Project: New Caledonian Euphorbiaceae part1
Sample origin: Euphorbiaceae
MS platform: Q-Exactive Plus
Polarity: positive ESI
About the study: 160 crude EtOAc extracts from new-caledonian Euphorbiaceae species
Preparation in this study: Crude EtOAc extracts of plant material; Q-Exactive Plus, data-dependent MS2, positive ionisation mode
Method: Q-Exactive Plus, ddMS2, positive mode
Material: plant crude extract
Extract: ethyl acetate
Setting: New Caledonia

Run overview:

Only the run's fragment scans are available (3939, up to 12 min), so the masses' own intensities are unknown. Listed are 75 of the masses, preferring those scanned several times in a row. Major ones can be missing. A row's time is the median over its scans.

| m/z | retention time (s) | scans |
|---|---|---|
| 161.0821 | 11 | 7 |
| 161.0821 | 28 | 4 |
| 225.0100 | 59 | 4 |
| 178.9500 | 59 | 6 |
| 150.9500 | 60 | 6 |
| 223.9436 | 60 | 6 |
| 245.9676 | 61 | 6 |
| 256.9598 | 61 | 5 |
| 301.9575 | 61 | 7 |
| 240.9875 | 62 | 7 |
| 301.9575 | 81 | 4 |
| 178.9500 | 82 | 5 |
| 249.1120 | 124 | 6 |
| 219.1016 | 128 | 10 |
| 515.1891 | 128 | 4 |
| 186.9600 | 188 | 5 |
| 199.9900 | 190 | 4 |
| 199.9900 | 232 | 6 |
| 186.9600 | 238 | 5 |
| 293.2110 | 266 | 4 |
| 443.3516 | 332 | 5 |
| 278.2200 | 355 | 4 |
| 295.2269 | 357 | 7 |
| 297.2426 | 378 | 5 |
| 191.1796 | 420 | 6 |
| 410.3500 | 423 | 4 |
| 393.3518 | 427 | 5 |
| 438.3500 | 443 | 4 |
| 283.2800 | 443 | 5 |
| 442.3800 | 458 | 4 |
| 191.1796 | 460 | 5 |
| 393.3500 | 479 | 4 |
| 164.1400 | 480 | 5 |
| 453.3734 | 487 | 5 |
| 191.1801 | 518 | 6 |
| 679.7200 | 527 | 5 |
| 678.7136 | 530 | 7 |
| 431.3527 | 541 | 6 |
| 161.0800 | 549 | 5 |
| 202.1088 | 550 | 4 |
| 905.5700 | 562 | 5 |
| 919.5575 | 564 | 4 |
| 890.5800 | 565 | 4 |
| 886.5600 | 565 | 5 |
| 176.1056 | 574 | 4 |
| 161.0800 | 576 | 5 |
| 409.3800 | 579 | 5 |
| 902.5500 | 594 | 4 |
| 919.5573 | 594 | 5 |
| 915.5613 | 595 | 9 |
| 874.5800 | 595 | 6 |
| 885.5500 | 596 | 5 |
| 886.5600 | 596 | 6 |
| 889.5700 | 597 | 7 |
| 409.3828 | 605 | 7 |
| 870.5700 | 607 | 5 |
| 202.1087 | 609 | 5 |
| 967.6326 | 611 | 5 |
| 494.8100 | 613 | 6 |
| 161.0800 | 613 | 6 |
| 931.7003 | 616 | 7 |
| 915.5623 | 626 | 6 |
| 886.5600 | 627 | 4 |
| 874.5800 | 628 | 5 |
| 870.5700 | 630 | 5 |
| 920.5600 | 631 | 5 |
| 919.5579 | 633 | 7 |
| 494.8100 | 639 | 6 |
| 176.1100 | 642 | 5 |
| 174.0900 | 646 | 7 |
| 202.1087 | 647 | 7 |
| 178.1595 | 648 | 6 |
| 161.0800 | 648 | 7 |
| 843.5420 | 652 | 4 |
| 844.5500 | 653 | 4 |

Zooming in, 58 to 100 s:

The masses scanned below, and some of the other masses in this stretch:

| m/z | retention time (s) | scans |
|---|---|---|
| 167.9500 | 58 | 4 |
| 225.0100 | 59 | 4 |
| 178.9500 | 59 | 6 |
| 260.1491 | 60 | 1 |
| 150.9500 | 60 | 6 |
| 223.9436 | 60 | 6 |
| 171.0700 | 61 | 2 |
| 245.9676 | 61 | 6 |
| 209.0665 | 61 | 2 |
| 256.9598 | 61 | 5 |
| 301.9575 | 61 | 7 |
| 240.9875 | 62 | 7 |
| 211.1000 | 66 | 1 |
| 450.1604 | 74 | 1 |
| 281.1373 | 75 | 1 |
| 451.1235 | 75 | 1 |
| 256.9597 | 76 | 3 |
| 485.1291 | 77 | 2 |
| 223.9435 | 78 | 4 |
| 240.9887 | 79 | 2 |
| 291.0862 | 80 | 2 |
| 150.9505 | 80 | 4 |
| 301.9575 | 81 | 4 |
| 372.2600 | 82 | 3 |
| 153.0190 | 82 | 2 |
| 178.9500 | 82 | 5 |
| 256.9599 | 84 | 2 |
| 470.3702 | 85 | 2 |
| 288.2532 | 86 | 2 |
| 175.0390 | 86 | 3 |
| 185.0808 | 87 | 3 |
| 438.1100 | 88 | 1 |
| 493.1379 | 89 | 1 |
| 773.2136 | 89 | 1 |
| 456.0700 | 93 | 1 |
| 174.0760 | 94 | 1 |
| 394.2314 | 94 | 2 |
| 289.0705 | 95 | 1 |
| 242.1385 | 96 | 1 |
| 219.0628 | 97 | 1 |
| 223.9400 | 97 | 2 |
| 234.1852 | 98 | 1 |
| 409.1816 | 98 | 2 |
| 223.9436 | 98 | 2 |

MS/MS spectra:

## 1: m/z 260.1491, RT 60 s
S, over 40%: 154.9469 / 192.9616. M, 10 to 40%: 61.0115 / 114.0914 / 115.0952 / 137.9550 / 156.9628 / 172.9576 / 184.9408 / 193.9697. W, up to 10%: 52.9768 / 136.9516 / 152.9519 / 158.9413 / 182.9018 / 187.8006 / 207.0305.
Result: By mass alone: 114.0914 C6H12NO+.

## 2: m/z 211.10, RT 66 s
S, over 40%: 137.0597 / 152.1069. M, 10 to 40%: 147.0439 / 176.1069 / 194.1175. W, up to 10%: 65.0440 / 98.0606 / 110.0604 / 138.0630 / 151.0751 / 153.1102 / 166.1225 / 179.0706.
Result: Unknown.

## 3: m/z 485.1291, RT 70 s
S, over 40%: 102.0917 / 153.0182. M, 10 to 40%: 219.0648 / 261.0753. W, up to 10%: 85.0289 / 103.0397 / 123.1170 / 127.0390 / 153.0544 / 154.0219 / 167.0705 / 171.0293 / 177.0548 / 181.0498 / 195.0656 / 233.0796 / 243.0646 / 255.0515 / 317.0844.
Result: By mass alone: 153.0544 C8H9O3+, 102.0917 C5H12NO+, 85.0289 C4H5O2+.

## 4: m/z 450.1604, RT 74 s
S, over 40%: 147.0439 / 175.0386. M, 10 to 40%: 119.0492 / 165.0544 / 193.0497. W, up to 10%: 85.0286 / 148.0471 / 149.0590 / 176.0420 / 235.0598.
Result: [M+NH4]+, C18H24O12, CC(=O)OCC1=CC(O)C2C(C(=O)O)=COC(OC3OC(CO)C(O)C(O)C3O)C12, Asperulosidic acid [level 2] Regioisomers cannot be ruled out by MS2.
Peaks: 119.0492 = C8H7O+; 147.0439 = C9H7O2+; 165.0544 = C9H9O3+; 175.0386 = C10H7O3+; 193.0497 = C10H9O4+; 235.0598 = C12H11O5+

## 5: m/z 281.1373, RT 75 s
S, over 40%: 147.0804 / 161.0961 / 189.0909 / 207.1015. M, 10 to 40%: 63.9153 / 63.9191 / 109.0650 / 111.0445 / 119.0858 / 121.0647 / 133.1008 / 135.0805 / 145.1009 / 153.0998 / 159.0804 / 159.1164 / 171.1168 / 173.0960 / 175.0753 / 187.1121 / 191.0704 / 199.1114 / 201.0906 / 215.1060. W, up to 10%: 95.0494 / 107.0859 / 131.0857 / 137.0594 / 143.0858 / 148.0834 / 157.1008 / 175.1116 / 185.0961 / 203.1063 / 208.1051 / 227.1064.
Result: By mass alone: 171.1168 C13H15+, 157.1008 C12H13+, 145.1009 C11H13+, 143.0858 C11H11+, 135.0805 C9H11O+, 131.0857 C10H11+, 121.0647 C8H9O+, 119.0858 C9H11+, 111.0445 C6H7O2+, 109.0650 C7H9O+, 107.0859 C8H11+, 95.0494 C6H7O+.

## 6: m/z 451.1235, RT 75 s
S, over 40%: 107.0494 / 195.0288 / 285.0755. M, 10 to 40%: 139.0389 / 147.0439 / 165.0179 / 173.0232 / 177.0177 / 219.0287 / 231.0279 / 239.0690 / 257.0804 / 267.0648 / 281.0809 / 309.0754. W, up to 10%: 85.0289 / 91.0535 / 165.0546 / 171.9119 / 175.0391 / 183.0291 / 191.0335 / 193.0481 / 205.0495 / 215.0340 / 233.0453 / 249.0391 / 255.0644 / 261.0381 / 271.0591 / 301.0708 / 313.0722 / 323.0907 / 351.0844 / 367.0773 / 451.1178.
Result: Level 3: C21H22O11 | [M+H]+ | C1(O)C(=O)c2c(cc(O)c(C3OC(CO)C(O)C(O)C3O)c2O)OC1c1ccc(O)cc1 or isomer.
Peaks: 107.0494 = C7H7O+; 139.0389 = C7H7O3+; 165.0179 = C8H5O4+; 177.0177 = C9H5O4+; 183.0291 = C8H7O5+; 191.0335 = C10H7O4+; 195.0288 = C9H7O5+; 205.0495 = C11H9O4+; 219.0287 = C11H7O5+; 249.0391 = C12H9O6+; 257.0804 = C15H13O4+; 267.0648 = C16H11O4+; 281.0809 = C17H13O4+; 285.0755 = C16H13O5+; 301.0708 = C16H13O6+; 309.0754 = C18H13O5+

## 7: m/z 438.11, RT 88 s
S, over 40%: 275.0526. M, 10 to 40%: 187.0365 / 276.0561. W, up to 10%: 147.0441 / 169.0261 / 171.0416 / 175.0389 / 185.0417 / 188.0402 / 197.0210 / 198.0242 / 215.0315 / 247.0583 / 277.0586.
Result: Tentatively asperuloside, CC(=O)OCC1=CC2OC(=O)C3=COC(OC4OC(CO)C(O)C(O)C4O)C1C32 or a related isomer (C18H22O11, [M+Na]+). The selected precursor is its M+1 isotope peak.

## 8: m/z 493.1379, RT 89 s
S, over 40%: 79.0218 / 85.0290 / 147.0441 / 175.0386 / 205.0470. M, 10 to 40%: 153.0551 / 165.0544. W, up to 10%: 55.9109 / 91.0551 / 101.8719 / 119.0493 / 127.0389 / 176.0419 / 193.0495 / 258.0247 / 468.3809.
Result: By mass alone: 153.0551 C8H9O3+, 127.0389 C6H7O3+, 85.0290 C4H5O2+.

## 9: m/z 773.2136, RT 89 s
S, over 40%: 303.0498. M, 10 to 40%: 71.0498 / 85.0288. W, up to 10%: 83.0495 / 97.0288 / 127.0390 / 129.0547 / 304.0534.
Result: [M+H]+ of C33H40O21; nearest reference CC1OC(Oc2c(-c3ccc(O)c(O)c3)oc3cc(OC4OC(CO)C(O)C(O)C4O)cc(O)c3c2=O)C(O)C(O)C1OC1OC(CO)C(O)C(O)C1O, or a close isomer.
Peaks: 71.0498 = C4H7O+; 83.0495 = C5H7O+; 85.0288 = C4H5O2+; 97.0288 = C5H5O2+; 127.0390 = C6H7O3+; 129.0547 = C6H9O3+; 303.0498 = C15H11O7+

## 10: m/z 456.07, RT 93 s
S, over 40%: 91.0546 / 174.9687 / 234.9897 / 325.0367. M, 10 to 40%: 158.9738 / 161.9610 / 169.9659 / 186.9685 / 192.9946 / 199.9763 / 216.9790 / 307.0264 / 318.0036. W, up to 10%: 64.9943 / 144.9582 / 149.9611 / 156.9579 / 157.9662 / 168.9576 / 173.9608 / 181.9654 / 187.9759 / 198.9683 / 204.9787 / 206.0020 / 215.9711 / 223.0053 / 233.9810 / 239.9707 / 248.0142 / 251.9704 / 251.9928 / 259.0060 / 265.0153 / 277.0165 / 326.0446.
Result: Likely inorganic or metal-containing ion.

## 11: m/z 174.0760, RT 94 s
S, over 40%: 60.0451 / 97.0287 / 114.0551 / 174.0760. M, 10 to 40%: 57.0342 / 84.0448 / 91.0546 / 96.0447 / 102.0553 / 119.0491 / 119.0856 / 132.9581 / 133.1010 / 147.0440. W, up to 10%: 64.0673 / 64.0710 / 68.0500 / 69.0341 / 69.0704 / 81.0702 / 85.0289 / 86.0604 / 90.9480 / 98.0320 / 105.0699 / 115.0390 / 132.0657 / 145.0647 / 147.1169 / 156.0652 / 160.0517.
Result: By mass alone: 132.0657 C5H10NO3+, 115.0390 C5H7O3+, 114.0551 C5H8NO2+, 102.0553 C4H8NO2+, 97.0287 C5H5O2+, 96.0447 C5H6NO+, 85.0289 C4H5O2+, 84.0448 C4H6NO+, 69.0341 C4H5O+. Often a marker: 84.0448 (glutamate or glutamine fragment); isomers are possible.

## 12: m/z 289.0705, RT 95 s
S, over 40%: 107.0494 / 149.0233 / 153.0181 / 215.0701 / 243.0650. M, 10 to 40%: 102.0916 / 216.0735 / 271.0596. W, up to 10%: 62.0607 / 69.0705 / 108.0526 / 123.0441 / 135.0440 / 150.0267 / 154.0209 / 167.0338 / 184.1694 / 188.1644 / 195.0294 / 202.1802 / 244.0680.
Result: [M+H]+, C15H12O6, O=C1c2c(O)cc(O)cc2OC(c2ccc(O)cc2)C1O, Dihydrokaempferol [level 2].
Peaks: 107.0494 = C7H7O+; 123.0441 = C7H7O2+; 135.0440 = C8H7O2+; 149.0233 = C8H5O3+; 153.0181 = C7H5O4+; 167.0338 = C8H7O4+; 195.0294 = C9H7O5+ (piece *C1Oc2cc(O)cc(O)c2C(=O)C1O); 215.0701 = C13H11O3+; 243.0650 = C14H11O4+; 271.0596 = C15H11O5+

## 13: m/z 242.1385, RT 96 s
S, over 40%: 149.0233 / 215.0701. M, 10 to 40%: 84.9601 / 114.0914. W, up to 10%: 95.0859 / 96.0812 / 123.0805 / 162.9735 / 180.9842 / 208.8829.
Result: By mass alone: 123.0805 C8H11O+, 114.0914 C6H12NO+, 96.0812 C6H10N+.

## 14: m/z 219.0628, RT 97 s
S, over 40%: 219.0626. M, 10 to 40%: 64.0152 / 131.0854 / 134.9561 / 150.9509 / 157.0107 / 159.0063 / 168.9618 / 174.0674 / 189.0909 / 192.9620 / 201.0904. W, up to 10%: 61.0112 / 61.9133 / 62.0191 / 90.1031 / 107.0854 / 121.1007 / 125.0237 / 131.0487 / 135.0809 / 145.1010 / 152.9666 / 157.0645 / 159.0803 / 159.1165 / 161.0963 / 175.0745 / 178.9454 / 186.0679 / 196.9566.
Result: By mass alone: 135.0809 C9H11O+, 125.0237 C6H5O3+, 107.0854 C8H11+.

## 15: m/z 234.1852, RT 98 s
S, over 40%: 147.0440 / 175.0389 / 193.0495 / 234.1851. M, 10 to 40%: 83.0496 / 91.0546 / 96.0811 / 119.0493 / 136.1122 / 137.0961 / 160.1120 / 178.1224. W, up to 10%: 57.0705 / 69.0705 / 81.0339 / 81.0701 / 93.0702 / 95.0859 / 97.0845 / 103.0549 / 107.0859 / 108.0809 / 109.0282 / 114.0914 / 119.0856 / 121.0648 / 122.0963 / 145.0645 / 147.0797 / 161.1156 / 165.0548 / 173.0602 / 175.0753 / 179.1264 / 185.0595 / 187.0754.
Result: By mass alone: 160.1120 C11H14N+, 137.0961 C9H13O+, 136.1122 C9H14N+, 121.0648 C8H9O+, 114.0914 C6H12NO+, 108.0809 C7H10N+, 96.0811 C6H10N+, 95.0859 C7H11+, 93.0702 C7H9+, 91.0546 C7H7+, 83.0496 C5H7O+, 81.0339 C5H5O+, 69.0705 C5H9+, 57.0705 C4H9+. Often a marker: 91.0546 (benzyl or tropylium); isomers are possible.

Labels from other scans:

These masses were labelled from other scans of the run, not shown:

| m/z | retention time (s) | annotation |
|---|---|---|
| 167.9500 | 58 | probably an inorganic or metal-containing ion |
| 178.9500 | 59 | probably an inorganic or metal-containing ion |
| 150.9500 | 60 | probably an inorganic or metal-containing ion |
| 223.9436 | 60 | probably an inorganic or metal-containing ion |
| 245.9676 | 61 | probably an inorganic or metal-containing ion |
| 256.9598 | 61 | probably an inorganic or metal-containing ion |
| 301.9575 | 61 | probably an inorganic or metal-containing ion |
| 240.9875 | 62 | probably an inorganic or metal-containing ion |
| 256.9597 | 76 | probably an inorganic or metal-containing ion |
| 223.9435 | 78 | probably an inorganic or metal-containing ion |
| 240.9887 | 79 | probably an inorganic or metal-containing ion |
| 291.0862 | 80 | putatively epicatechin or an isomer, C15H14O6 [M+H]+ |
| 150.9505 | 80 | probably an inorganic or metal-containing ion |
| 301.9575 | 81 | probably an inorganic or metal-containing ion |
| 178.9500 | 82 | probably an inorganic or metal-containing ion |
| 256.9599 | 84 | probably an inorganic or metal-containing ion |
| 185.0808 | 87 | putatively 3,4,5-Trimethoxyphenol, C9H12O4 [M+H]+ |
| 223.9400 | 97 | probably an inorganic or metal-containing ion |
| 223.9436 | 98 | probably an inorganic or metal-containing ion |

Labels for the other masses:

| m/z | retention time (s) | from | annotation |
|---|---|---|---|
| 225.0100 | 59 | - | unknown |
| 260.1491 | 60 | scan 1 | unknown |
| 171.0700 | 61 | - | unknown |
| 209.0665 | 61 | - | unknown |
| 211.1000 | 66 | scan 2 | unknown |
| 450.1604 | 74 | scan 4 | putatively Asperulosidic acid or an isomer, C18H24O12 [M+NH4]+ |
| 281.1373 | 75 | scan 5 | unknown |
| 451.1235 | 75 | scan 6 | tentatively O=C1c2c(cc(O)c(C3OC(CO)C(O)C(O)C3O)c2O)OC(c2ccc(O)cc2)C1O or an isomer, C21H22O11 [M+H]+ |
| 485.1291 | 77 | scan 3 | unknown |
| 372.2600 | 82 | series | probably a PEG-type polymer or detergent, in a series with steps of C2H4O |
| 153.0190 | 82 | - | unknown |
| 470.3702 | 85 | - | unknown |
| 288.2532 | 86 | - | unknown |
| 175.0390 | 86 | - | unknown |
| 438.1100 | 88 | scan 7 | perhaps an isotope peak of C18H22NaO11+ |
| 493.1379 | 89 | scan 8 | unknown |
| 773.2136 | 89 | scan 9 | tentatively CC1OC(Oc2c(-c3ccc(O)c(O)c3)oc3cc(OC4OC(CO)C(O)C(O)C4O)cc(O)c3c2=O)C(O)C(O)C1OC1OC(CO)C(O)C(O)C1O or an isomer, C33H40O21 [M+H]+ |
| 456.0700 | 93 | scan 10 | probably an inorganic or metal-containing ion |
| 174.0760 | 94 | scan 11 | unknown |
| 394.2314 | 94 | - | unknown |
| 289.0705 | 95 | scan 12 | putatively Dihydrokaempferol, C15H12O6 [M+H]+ |
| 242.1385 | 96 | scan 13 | unknown |
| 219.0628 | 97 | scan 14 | unknown |
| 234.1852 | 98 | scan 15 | unknown |
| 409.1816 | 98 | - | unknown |